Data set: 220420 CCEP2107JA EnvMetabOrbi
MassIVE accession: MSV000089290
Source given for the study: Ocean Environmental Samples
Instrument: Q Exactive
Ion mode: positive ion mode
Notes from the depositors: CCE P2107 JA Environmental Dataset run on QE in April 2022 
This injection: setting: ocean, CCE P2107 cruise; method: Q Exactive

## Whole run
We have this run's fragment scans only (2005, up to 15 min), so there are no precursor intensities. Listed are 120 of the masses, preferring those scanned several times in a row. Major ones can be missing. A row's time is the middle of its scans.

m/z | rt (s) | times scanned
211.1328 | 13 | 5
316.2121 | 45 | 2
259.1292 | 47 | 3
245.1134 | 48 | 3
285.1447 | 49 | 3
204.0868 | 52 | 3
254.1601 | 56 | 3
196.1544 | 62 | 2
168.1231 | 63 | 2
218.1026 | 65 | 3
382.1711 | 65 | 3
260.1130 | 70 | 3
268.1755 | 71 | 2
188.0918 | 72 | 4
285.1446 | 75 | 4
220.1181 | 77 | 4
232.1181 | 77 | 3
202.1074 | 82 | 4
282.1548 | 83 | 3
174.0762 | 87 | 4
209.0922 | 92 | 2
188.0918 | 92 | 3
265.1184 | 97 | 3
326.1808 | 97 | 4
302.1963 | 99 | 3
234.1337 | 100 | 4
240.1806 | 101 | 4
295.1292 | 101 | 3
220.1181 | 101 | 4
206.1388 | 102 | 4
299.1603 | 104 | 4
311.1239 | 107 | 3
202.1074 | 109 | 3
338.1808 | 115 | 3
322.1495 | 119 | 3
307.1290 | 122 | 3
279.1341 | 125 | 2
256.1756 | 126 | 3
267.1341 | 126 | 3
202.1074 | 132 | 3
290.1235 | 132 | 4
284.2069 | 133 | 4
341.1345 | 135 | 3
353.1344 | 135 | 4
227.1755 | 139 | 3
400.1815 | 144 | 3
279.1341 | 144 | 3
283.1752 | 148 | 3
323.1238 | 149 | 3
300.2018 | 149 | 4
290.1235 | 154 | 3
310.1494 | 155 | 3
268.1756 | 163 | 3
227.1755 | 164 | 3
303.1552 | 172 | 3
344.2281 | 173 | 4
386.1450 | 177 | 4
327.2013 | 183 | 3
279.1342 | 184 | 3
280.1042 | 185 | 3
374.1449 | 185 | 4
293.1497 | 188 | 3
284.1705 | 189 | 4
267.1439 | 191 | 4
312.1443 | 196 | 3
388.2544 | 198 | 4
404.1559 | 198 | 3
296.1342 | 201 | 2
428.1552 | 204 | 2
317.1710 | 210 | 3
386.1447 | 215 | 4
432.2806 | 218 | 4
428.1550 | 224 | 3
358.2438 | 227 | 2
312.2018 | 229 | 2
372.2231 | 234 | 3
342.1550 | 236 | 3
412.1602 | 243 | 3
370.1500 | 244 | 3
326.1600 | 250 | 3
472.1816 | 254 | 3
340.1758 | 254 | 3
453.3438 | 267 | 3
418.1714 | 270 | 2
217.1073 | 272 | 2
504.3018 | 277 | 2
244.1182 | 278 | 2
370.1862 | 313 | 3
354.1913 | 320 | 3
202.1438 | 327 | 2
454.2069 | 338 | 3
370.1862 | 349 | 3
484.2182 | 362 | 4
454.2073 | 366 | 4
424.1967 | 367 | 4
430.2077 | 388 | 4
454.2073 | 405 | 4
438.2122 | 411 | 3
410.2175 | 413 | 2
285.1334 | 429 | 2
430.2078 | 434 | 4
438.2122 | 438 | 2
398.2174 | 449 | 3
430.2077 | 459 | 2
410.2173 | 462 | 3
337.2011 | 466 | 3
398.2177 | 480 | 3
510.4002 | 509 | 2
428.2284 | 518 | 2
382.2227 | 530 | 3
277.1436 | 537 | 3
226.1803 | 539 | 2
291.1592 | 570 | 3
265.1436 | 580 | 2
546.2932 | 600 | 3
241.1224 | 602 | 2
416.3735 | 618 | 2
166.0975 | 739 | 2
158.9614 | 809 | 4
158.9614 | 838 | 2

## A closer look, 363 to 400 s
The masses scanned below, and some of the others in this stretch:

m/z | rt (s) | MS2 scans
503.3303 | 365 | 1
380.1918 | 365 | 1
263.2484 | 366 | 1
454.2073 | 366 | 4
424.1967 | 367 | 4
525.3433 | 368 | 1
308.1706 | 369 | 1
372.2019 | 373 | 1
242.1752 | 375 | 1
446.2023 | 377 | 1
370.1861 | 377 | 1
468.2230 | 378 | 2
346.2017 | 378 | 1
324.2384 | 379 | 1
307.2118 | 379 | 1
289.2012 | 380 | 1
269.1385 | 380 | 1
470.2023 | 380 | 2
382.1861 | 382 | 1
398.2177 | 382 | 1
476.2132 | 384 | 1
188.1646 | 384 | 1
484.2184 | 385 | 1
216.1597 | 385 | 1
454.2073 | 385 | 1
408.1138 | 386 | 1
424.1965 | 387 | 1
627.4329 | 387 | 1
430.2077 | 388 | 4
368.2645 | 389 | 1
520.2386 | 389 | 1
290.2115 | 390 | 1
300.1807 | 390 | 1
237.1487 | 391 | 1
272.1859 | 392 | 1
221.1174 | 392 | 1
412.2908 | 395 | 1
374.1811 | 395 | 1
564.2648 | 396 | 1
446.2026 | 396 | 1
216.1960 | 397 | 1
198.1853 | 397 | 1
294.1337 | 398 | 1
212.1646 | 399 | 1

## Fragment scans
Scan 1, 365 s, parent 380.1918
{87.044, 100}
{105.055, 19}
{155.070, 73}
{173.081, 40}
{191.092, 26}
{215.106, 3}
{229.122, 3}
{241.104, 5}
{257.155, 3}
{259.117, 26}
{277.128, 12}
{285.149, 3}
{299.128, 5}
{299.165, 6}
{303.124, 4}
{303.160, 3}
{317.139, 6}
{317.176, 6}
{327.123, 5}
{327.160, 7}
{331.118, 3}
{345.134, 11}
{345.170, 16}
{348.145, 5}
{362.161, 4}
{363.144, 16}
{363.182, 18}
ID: [M+NH4]+ of C16H26O9; best candidate, uncertain: CC(O)CC(=O)OC(C)CC(=O)OC(C)CC(=O)OC(C)CC(=O)O. Class: Carboxylic acids and derivatives.
Chance of each structure for C16H26O9 [M+NH4]+:
  0.69 CC(O)CC(=O)OC(C)CC(=O)OC(C)CC(=O)OC(C)CC(=O)O
  0.31 not listed
Fragment ions:
  m/z 87.044 C4H7O2+
  m/z 105.055 C4H9O3+
  m/z 155.070 C8H11O3+
  m/z 173.081 C8H13O4+
  m/z 191.092 C8H15O5+
  m/z 259.117 C12H19O6+
  m/z 277.128 C12H21O7+

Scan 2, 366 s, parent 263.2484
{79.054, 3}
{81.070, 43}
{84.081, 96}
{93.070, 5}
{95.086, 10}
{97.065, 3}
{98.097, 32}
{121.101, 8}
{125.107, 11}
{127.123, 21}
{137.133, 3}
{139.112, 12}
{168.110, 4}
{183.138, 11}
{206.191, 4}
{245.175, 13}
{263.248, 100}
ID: Composition C17H31N2+; not identified further.
Fragment ions:
  m/z 81.070 C6H9+
  m/z 84.081 C5H10N+
  m/z 93.070 C7H9+
  m/z 95.086 C7H11+
  m/z 98.097 C6H12N+
  m/z 121.101 C9H13+
  m/z 125.107 C7H13N2+
  m/z 127.123 C7H15N2+
  m/z 263.248 C17H31N2+ precursor

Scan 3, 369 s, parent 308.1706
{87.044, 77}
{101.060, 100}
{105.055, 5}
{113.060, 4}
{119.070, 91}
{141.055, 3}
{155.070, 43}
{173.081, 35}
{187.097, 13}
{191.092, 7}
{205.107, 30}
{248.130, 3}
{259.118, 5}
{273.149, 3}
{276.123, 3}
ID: [M+NH4]+ of C13H22O7; best candidate, uncertain: COC(=O)CC(C)OC(=O)CC(C)OC(=O)CC(C)O.
Chance of each structure for C13H22O7 [M+NH4]+:
  0.51 COC(=O)CC(C)OC(=O)CC(C)OC(=O)CC(C)O
  0.49 not listed
Fragment ions:
  m/z 87.044 C4H7O2+
  m/z 101.060 C5H9O2+
  m/z 105.055 C4H9O3+
  m/z 113.060 C6H9O2+
  m/z 119.070 C5H11O3+
  m/z 155.070 C8H11O3+
  m/z 173.081 C8H13O4+
  m/z 187.097 C9H15O4+
  m/z 191.092 C8H15O5+
  m/z 205.107 C9H17O5+
  m/z 259.118 C12H19O6+

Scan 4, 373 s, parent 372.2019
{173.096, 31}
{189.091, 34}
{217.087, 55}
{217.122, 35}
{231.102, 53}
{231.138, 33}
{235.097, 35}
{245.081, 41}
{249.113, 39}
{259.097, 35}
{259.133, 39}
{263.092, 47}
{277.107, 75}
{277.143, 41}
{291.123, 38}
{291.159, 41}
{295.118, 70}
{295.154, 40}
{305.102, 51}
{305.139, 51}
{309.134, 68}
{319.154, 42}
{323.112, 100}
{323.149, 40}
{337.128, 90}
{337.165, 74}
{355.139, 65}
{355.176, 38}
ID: Ion C18H30NO7+, likely [M+NH4]+ of C18H26O7; structure open.
Fragment ions:
  m/z 173.096 C12H13O+
  m/z 189.091 C12H13O2+
  m/z 231.138 C15H19O2+
  m/z 259.097 C15H15O4+
  m/z 259.133 C16H19O3+
  m/z 277.107 C15H17O5+
  m/z 277.143 C16H21O4+
  m/z 291.123 C16H19O5+
  m/z 291.159 C17H23O4+
  m/z 295.118 C15H19O6+
  m/z 295.154 C16H23O5+ (loss of C2H7NO2)
  m/z 305.139 C17H21O5+
  m/z 309.134 C16H21O6+
  m/z 319.154 C18H23O5+ (loss of 2 H2O + NH3)
  m/z 323.149 C17H23O6+
  m/z 337.165 C18H25O6+ (loss of H2O + NH3)
  m/z 355.176 C18H27O7+ (loss of NH3)

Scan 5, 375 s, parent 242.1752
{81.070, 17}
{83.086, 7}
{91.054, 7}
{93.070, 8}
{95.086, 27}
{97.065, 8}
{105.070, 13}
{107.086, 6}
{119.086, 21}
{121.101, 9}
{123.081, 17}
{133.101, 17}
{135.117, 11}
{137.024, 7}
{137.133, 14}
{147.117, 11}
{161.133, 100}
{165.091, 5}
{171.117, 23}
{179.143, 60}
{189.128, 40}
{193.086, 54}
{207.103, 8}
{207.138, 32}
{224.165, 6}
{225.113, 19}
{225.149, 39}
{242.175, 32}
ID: Composition C13H24NO3+; not identified further.
Fragment ions:
  m/z 81.070 C6H9+
  m/z 83.086 C6H11+
  m/z 91.054 C7H7+
  m/z 93.070 C7H9+
  m/z 95.086 C7H11+
  m/z 97.065 C6H9O+
  m/z 105.070 C8H9+
  m/z 107.086 C8H11+
  m/z 119.086 C9H11+
  m/z 121.101 C9H13+
  m/z 123.081 C8H11O+
  m/z 133.101 C10H13+
  m/z 135.117 C10H15+
  m/z 137.133 C10H17+
  m/z 147.117 C11H15+
  m/z 161.133 C12H17+
  m/z 165.091 C10H13O2+
  m/z 171.117 C13H15+
  m/z 179.143 C12H19O+ (loss of CH5NO2)
  m/z 189.128 C13H17O+ (loss of 2 H2O + NH3)
  m/z 207.138 C13H19O2+ (loss of H2O + NH3)
  m/z 224.165 C13H22NO2+ (loss of H2O)
  m/z 225.149 C13H21O3+ (loss of NH3)
  m/z 242.175 C13H24NO3+ precursor

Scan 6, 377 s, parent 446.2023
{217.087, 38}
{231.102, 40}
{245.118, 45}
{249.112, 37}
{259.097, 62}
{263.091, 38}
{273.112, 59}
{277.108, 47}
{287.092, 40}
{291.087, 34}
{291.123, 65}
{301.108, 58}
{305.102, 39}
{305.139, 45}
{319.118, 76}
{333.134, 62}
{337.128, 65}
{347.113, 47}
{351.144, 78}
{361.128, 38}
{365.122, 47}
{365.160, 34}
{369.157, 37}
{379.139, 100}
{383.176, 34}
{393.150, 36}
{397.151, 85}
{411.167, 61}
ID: Ion C20H32NO10+, likely [M+NH4]+ of C20H28O10; structure open.
Fragment ions:
  m/z 217.087 C13H13O3+
  m/z 231.102 C14H15O3+
  m/z 245.118 C15H17O3+
  m/z 249.112 C14H17O4+
  m/z 301.108 C17H17O5+
  m/z 305.139 C17H21O5+
  m/z 319.118 C17H19O6+
  m/z 333.134 C18H21O6+
  m/z 337.128 C17H21O7+
  m/z 347.113 C18H19O7+
  m/z 351.144 C18H23O7+
  m/z 361.128 C19H21O7+
  m/z 365.160 C19H25O7+
  m/z 379.139 C19H23O8+

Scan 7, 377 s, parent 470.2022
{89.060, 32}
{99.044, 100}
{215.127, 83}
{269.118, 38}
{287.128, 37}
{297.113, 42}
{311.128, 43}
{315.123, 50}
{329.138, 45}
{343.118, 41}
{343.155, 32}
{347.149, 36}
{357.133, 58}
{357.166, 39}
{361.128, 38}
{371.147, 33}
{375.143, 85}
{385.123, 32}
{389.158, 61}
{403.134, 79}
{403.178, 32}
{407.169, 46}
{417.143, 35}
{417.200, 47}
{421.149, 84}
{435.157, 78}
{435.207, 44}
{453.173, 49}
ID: Composition C22H32NO10+; not identified further.
Fragment ions:
  m/z 89.060 C4H9O2+
  m/z 99.044 C5H7O2+
  m/z 215.127 C11H19O4+
  m/z 287.128 C17H19O4+
  m/z 311.128 C19H19O4+
  m/z 329.138 C19H21O5+
  m/z 343.118 C19H19O6+
  m/z 343.155 C20H23O5+
  m/z 347.149 C19H23O6+
  m/z 357.133 C20H21O6+
  m/z 361.128 C19H21O7+
  m/z 417.200 C19H31NO9+•
  m/z 421.149 C21H25O9+

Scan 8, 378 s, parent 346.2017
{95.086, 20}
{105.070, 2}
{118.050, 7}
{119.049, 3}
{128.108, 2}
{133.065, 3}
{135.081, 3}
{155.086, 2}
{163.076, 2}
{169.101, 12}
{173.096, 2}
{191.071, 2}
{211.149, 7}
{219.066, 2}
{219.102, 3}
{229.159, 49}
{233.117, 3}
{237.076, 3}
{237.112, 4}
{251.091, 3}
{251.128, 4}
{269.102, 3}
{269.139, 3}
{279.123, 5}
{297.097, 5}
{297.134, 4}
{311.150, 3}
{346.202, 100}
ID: Composition C20H28NO4+; not identified further.
Fragment ions:
  m/z 95.086 C7H11+
  m/z 105.070 C8H9+
  m/z 118.050 C4H8NO3+
  m/z 119.049 C8H7O+
  m/z 128.108 C7H14NO+
  m/z 133.065 C9H9O+
  m/z 135.081 C9H11O+
  m/z 155.086 C12H11+
  m/z 163.076 C10H11O2+
  m/z 169.101 C13H13+
  m/z 173.096 C12H13O+
  m/z 191.071 C11H11O3+
  m/z 211.149 C16H19+
  m/z 219.066 C12H11O4+
  m/z 219.102 C13H15O3+
  m/z 229.159 C16H21O+
  m/z 233.117 C14H17O3+
  m/z 237.112 C13H17O4+
  m/z 251.128 C14H19O4+ (loss of C6H9N)
  m/z 346.202 C20H28NO4+ precursor

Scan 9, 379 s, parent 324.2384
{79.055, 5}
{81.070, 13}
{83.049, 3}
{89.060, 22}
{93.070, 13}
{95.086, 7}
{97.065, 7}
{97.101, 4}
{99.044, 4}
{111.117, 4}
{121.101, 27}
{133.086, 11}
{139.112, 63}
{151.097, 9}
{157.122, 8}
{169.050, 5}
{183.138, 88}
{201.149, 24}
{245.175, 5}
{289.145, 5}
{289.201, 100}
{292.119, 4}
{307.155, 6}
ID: Ion C15H34NO6+, likely [M+NH4]+ of C15H30O6; structure open. Class: Fatty Acyls.
Chance of each structure for C15H30O6 [M+NH4]+:
  0.07 O=C(CCCCCCCCO)OCCOCCOCCO (in silico)
  0.03 O=C(O)CCCCCCCCOCCOCCOCCO (in silico)
  0.90 not listed
Fragment ions:
  m/z 79.055 C6H7+
  m/z 81.070 C6H9+
  m/z 89.060 C4H9O2+
  m/z 93.070 C7H9+
  m/z 95.086 C7H11+
  m/z 97.065 C6H9O+
  m/z 97.101 C7H13+
  m/z 111.117 C8H15+
  m/z 121.101 C9H13+
  m/z 133.086 C6H13O3+
  m/z 139.112 C9H15O+
  m/z 151.097 C6H15O4+
  m/z 157.122 C9H17O2+
  m/z 245.175 C13H25O4+
  m/z 289.201 C15H29O5+ (loss of H2O + NH3)

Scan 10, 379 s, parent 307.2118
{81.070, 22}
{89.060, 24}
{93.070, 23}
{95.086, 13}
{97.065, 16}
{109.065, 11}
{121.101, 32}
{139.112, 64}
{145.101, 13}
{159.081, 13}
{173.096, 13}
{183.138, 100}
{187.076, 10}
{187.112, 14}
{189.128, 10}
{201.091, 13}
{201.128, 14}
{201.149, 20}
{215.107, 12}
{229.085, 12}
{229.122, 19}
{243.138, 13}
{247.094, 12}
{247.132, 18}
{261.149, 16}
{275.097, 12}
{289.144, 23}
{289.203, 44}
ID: Comes out with scan 9, and together they fit one molecule, C15H30O6, as [M+NH4]+ there and [M+H]+ here. So this ion is probably C15H31O6+.

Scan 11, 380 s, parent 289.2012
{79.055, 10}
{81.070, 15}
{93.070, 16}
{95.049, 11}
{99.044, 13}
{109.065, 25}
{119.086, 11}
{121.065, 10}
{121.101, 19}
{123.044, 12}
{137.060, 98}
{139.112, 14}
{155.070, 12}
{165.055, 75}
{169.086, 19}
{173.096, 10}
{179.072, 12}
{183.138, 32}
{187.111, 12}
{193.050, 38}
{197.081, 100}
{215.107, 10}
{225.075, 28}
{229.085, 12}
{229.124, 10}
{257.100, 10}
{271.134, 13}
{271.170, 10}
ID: Ion formula probably C15H29O5+.

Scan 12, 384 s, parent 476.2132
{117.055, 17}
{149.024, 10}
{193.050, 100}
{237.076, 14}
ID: Ion formula probably C21H34NO11+. This ion alone may not settle the call.
Fragment ions:
  m/z 117.055 C5H9O3+
  m/z 149.024 C8H5O3+
  m/z 193.050 C10H9O4+
  m/z 237.076 C12H13O5+

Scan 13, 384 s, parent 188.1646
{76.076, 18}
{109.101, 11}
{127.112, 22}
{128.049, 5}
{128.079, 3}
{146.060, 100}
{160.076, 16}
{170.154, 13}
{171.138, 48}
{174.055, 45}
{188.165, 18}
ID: Ion formula probably C10H22NO2+. The call may need more than this one scan.

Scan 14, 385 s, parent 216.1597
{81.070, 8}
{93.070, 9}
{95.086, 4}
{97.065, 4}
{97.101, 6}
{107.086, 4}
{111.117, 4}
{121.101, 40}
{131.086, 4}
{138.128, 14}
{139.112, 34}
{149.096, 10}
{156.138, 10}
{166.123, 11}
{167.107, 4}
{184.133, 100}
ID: Ion C11H22NO3+, likely [M+H]+ of C11H21NO3; structure open. Class: Fatty Acyls.
Fragment ions:
  m/z 81.070 C6H9+
  m/z 93.070 C7H9+
  m/z 97.065 C6H9O+
  m/z 97.101 C7H13+
  m/z 107.086 C8H11+
  m/z 111.117 C8H15+
  m/z 121.101 C9H13+
  m/z 131.086 C10H11+
  m/z 138.128 C9H16N+ (loss of C2H6O3)
  m/z 139.112 C9H15O+ (loss of C2H7NO2)
  m/z 149.096 C10H13O+
  m/z 156.138 C9H18NO+ (loss of C2H4O2)
  m/z 166.123 C10H16NO+
  m/z 184.133 C10H18NO2+ (loss of CH4O)

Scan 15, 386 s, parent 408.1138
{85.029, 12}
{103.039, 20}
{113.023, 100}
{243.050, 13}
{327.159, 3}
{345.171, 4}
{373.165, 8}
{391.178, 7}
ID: Ion C15H22NO12+, likely [M+NH4]+ of C15H18O12; structure open.
Fragment ions:
  m/z 85.029 C4H5O2+
  m/z 103.039 C4H7O3+
  m/z 113.023 C5H5O3+
  m/z 243.050 C10H11O7+

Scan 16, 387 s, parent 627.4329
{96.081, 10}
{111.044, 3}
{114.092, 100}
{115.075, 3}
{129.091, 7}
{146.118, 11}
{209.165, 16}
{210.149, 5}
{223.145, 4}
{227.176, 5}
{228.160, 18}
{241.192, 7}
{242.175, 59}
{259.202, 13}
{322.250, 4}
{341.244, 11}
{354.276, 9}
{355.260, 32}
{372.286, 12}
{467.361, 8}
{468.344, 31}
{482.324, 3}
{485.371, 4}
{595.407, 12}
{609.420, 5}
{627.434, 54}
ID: [M+H]+ of C32H58N4O8; best candidate, uncertain: COC(=O)CCCCCNC(=O)CCCCCNC(=O)CCCCCNC(=O)CCCCCNC(=O)CCCCC(=O)OC. Class: Fatty Acyls.
Chance of each structure for C32H58N4O8 [M+H]+:
  0.51 COC(=O)CCCCCNC(=O)CCCCCNC(=O)CCCCCNC(=O)CCCCCNC(=O)CCCCC(=O)OC
  0.49 not listed
Fragment ions:
  m/z 96.081 C6H10N+
  m/z 114.092 C6H12NO+
  m/z 129.091 C7H13O2+
  m/z 146.118 C7H16NO2+
  m/z 209.165 C12H21N2O+
  m/z 210.149 C12H20NO2+
  m/z 227.176 C12H23N2O2+
  m/z 228.160 C12H22NO3+
  m/z 241.192 C13H25N2O2+
  m/z 242.175 C13H24NO3+
  m/z 259.202 C13H27N2O3+
  m/z 341.244 C18H33N2O4+
  m/z 354.276 C19H36N3O3+
  m/z 355.260 C19H35N2O4+
  m/z 372.286 C19H38N3O4+
  m/z 467.361 C25H47N4O4+
  m/z 468.344 C25H46N3O5+
  m/z 485.371 C25H49N4O5+
  m/z 595.407 C31H55N4O7+ (loss of CH4O)
  m/z 627.434 C32H59N4O8+ precursor

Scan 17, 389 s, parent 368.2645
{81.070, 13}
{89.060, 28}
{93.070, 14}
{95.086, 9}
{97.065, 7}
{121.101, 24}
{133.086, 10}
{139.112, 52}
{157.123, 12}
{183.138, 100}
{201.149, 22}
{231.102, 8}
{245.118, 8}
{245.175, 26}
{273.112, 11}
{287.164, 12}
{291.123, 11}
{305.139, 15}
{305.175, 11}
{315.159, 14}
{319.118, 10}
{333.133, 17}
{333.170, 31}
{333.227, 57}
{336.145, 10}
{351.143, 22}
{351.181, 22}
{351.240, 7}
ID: Ion C17H38NO7+, likely [M+NH4]+ of C17H34O7; structure open.
Fragment ions:
  m/z 81.070 C6H9+
  m/z 89.060 C4H9O2+
  m/z 93.070 C7H9+
  m/z 95.086 C7H11+
  m/z 97.065 C6H9O+
  m/z 121.101 C9H13+
  m/z 133.086 C6H13O3+
  m/z 139.112 C9H15O+
  m/z 157.123 C9H17O2+
  m/z 183.138 C11H19O2+
  m/z 201.149 C11H21O3+
  m/z 333.227 C17H33O6+ (loss of H2O + NH3)

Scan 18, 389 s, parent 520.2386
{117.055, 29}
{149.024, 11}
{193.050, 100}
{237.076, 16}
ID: Tentative formulas, best first: C23H38NO12+, score 0.90. The first would be C23H34O12 as [M+NH4]+. If C23H38NO12+: fragment formulas: 237.076 C12H13O5+, 193.050 C10H9O4+, 149.024 C8H5O3+, 117.055 C5H9O3+.

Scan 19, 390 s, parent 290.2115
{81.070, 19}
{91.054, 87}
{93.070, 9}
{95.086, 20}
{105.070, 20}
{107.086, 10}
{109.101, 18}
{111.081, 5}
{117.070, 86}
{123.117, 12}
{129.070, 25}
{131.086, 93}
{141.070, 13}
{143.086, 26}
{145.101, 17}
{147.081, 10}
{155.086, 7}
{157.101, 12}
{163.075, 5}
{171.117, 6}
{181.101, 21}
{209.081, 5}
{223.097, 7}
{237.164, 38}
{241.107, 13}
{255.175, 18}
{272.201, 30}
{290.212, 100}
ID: Composition C18H28NO2+; not identified further.
Fragment ions:
  m/z 81.070 C6H9+
  m/z 91.054 C7H7+
  m/z 93.070 C7H9+
  m/z 95.086 C7H11+
  m/z 105.070 C8H9+
  m/z 107.086 C8H11+
  m/z 109.101 C8H13+
  m/z 111.081 C7H11O+
  m/z 117.070 C9H9+
  m/z 123.117 C9H15+
  m/z 129.070 C10H9+
  m/z 131.086 C10H11+
  m/z 141.070 C11H9+
  m/z 143.086 C11H11+
  m/z 145.101 C11H13+
  m/z 147.081 C10H11O+
  m/z 155.086 C12H11+
  m/z 157.101 C12H13+
  m/z 163.075 C10H11O2+
  m/z 171.117 C13H15+
  m/z 237.164 C18H21+ (loss of 2 H2O + NH3)
  m/z 255.175 C18H23O+ (loss of H2O + NH3)
  m/z 272.201 C18H26NO+ (loss of H2O)
  m/z 290.212 C18H28NO2+ precursor

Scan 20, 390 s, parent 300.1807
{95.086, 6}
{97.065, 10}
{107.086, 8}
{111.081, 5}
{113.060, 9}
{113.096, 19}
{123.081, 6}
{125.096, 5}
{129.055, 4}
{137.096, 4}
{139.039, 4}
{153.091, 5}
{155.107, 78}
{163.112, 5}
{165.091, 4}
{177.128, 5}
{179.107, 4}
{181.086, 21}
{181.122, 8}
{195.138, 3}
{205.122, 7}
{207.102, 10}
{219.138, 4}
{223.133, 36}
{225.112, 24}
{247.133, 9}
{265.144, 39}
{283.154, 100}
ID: Ion C15H26NO5+, likely [M+NH4]+ of C15H22O5; structure open.
Fragment ions:
  m/z 95.086 C7H11+
  m/z 97.065 C6H9O+
  m/z 107.086 C8H11+
  m/z 111.081 C7H11O+
  m/z 113.060 C6H9O2+
  m/z 113.096 C7H13O+
  m/z 123.081 C8H11O+
  m/z 125.096 C8H13O+
  m/z 137.096 C9H13O+
  m/z 153.091 C9H13O2+
  m/z 155.107 C9H15O2+
  m/z 163.112 C11H15O+
  m/z 165.091 C10H13O2+
  m/z 177.128 C12H17O+
  m/z 179.107 C11H15O2+
  m/z 181.086 C10H13O3+
  m/z 181.122 C11H17O2+
  m/z 205.122 C13H17O2+
  m/z 207.102 C12H15O3+
  m/z 223.133 C13H19O3+ (loss of C2H7NO2)
  m/z 225.112 C12H17O4+ (loss of C3H9NO)
  m/z 247.133 C15H19O3+ (loss of 2 H2O + NH3)
  m/z 265.144 C15H21O4+ (loss of H2O + NH3)
  m/z 283.154 C15H23O5+ (loss of NH3)

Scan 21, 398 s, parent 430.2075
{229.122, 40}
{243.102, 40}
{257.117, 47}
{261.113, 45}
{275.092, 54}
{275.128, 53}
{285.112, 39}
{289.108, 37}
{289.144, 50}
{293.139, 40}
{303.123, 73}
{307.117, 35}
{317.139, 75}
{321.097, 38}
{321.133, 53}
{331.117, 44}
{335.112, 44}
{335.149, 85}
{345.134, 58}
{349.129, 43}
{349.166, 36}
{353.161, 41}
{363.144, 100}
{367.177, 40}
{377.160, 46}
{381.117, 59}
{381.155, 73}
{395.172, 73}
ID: Composition C20H32NO9+; not identified further.
Fragment ions:
  m/z 229.122 C15H17O2+
  m/z 285.112 C17H17O4+
  m/z 289.144 C17H21O4+
  m/z 293.139 C16H21O5+
  m/z 303.123 C17H19O5+
  m/z 317.139 C18H21O5+
  m/z 321.133 C17H21O6+
  m/z 331.117 C18H19O6+
  m/z 335.112 C17H19O7+
  m/z 335.149 C18H23O6+
  m/z 345.134 C19H21O6+
  m/z 349.129 C18H21O7+
  m/z 349.166 C19H25O6+
  m/z 363.144 C19H23O7+
  m/z 377.160 C20H25O7+ (loss of 2 H2O + NH3)
  m/z 381.155 C19H25O8+

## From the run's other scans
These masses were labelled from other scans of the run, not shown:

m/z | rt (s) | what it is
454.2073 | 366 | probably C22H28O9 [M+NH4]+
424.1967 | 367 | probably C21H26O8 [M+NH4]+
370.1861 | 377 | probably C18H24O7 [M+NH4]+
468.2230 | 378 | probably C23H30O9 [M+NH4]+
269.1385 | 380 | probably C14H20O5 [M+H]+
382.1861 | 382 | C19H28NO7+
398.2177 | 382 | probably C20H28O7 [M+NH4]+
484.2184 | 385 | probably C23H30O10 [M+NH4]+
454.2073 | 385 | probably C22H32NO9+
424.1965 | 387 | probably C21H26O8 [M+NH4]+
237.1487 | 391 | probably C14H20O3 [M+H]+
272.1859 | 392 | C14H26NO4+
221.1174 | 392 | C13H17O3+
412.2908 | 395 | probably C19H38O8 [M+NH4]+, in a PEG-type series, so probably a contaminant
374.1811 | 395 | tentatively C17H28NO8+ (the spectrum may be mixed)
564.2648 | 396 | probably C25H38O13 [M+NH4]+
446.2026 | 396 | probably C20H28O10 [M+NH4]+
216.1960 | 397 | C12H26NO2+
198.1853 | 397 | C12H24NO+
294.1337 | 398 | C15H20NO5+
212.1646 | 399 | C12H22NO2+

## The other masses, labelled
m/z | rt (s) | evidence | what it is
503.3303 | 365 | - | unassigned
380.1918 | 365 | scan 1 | tentatively CC(O)CC(=O)OC(C)CC(=O)OC(C)CC(=O)OC(C)CC(=O)O, C16H26O9 [M+NH4]+
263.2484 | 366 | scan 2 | C17H31N2+
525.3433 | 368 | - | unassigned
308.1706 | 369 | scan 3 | tentatively COC(=O)CC(C)OC(=O)CC(C)OC(=O)CC(C)O, C13H22O7 [M+NH4]+
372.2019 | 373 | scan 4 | probably C18H26O7 [M+NH4]+
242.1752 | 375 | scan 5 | C13H24NO3+
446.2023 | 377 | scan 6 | probably C20H28O10 [M+NH4]+
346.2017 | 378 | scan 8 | C20H28NO4+
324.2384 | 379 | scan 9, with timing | probably [M+NH4]+ of the molecule that gives 307.2118 (C15H30O6)
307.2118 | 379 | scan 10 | probably C15H30O6 [M+H]+
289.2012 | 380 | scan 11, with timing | probably [M+H-H2O]+ of the molecule that gives 307.2118 (C15H30O6)
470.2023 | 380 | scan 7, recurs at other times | C22H32NO10+ (perhaps background, or a peak's tail)
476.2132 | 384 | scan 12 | tentatively C21H34NO11+
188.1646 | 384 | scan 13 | tentatively C10H22NO2+
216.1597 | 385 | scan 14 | probably C11H21NO3 [M+H]+
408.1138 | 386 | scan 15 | probably C15H18O12 [M+NH4]+
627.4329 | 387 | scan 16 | tentatively COC(=O)CCCCCNC(=O)CCCCCNC(=O)CCCCCNC(=O)CCCCCNC(=O)CCCCC(=O)OC, C32H58N4O8 [M+H]+, usually a lab contaminant
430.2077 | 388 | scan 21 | C20H32NO9+
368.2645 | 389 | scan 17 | probably C17H34O7 [M+NH4]+, in a PEG-type series, so probably a contaminant
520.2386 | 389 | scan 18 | unassigned
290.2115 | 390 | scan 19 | C18H28NO2+
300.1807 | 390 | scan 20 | probably C15H22O5 [M+NH4]+

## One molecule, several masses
- At 379 s, 3 masses probably come from one molecule, C15H30O6: 307.2118 [M+H]+, 324.2384 [M+NH4]+ and 289.2012 [M+H-H2O]+.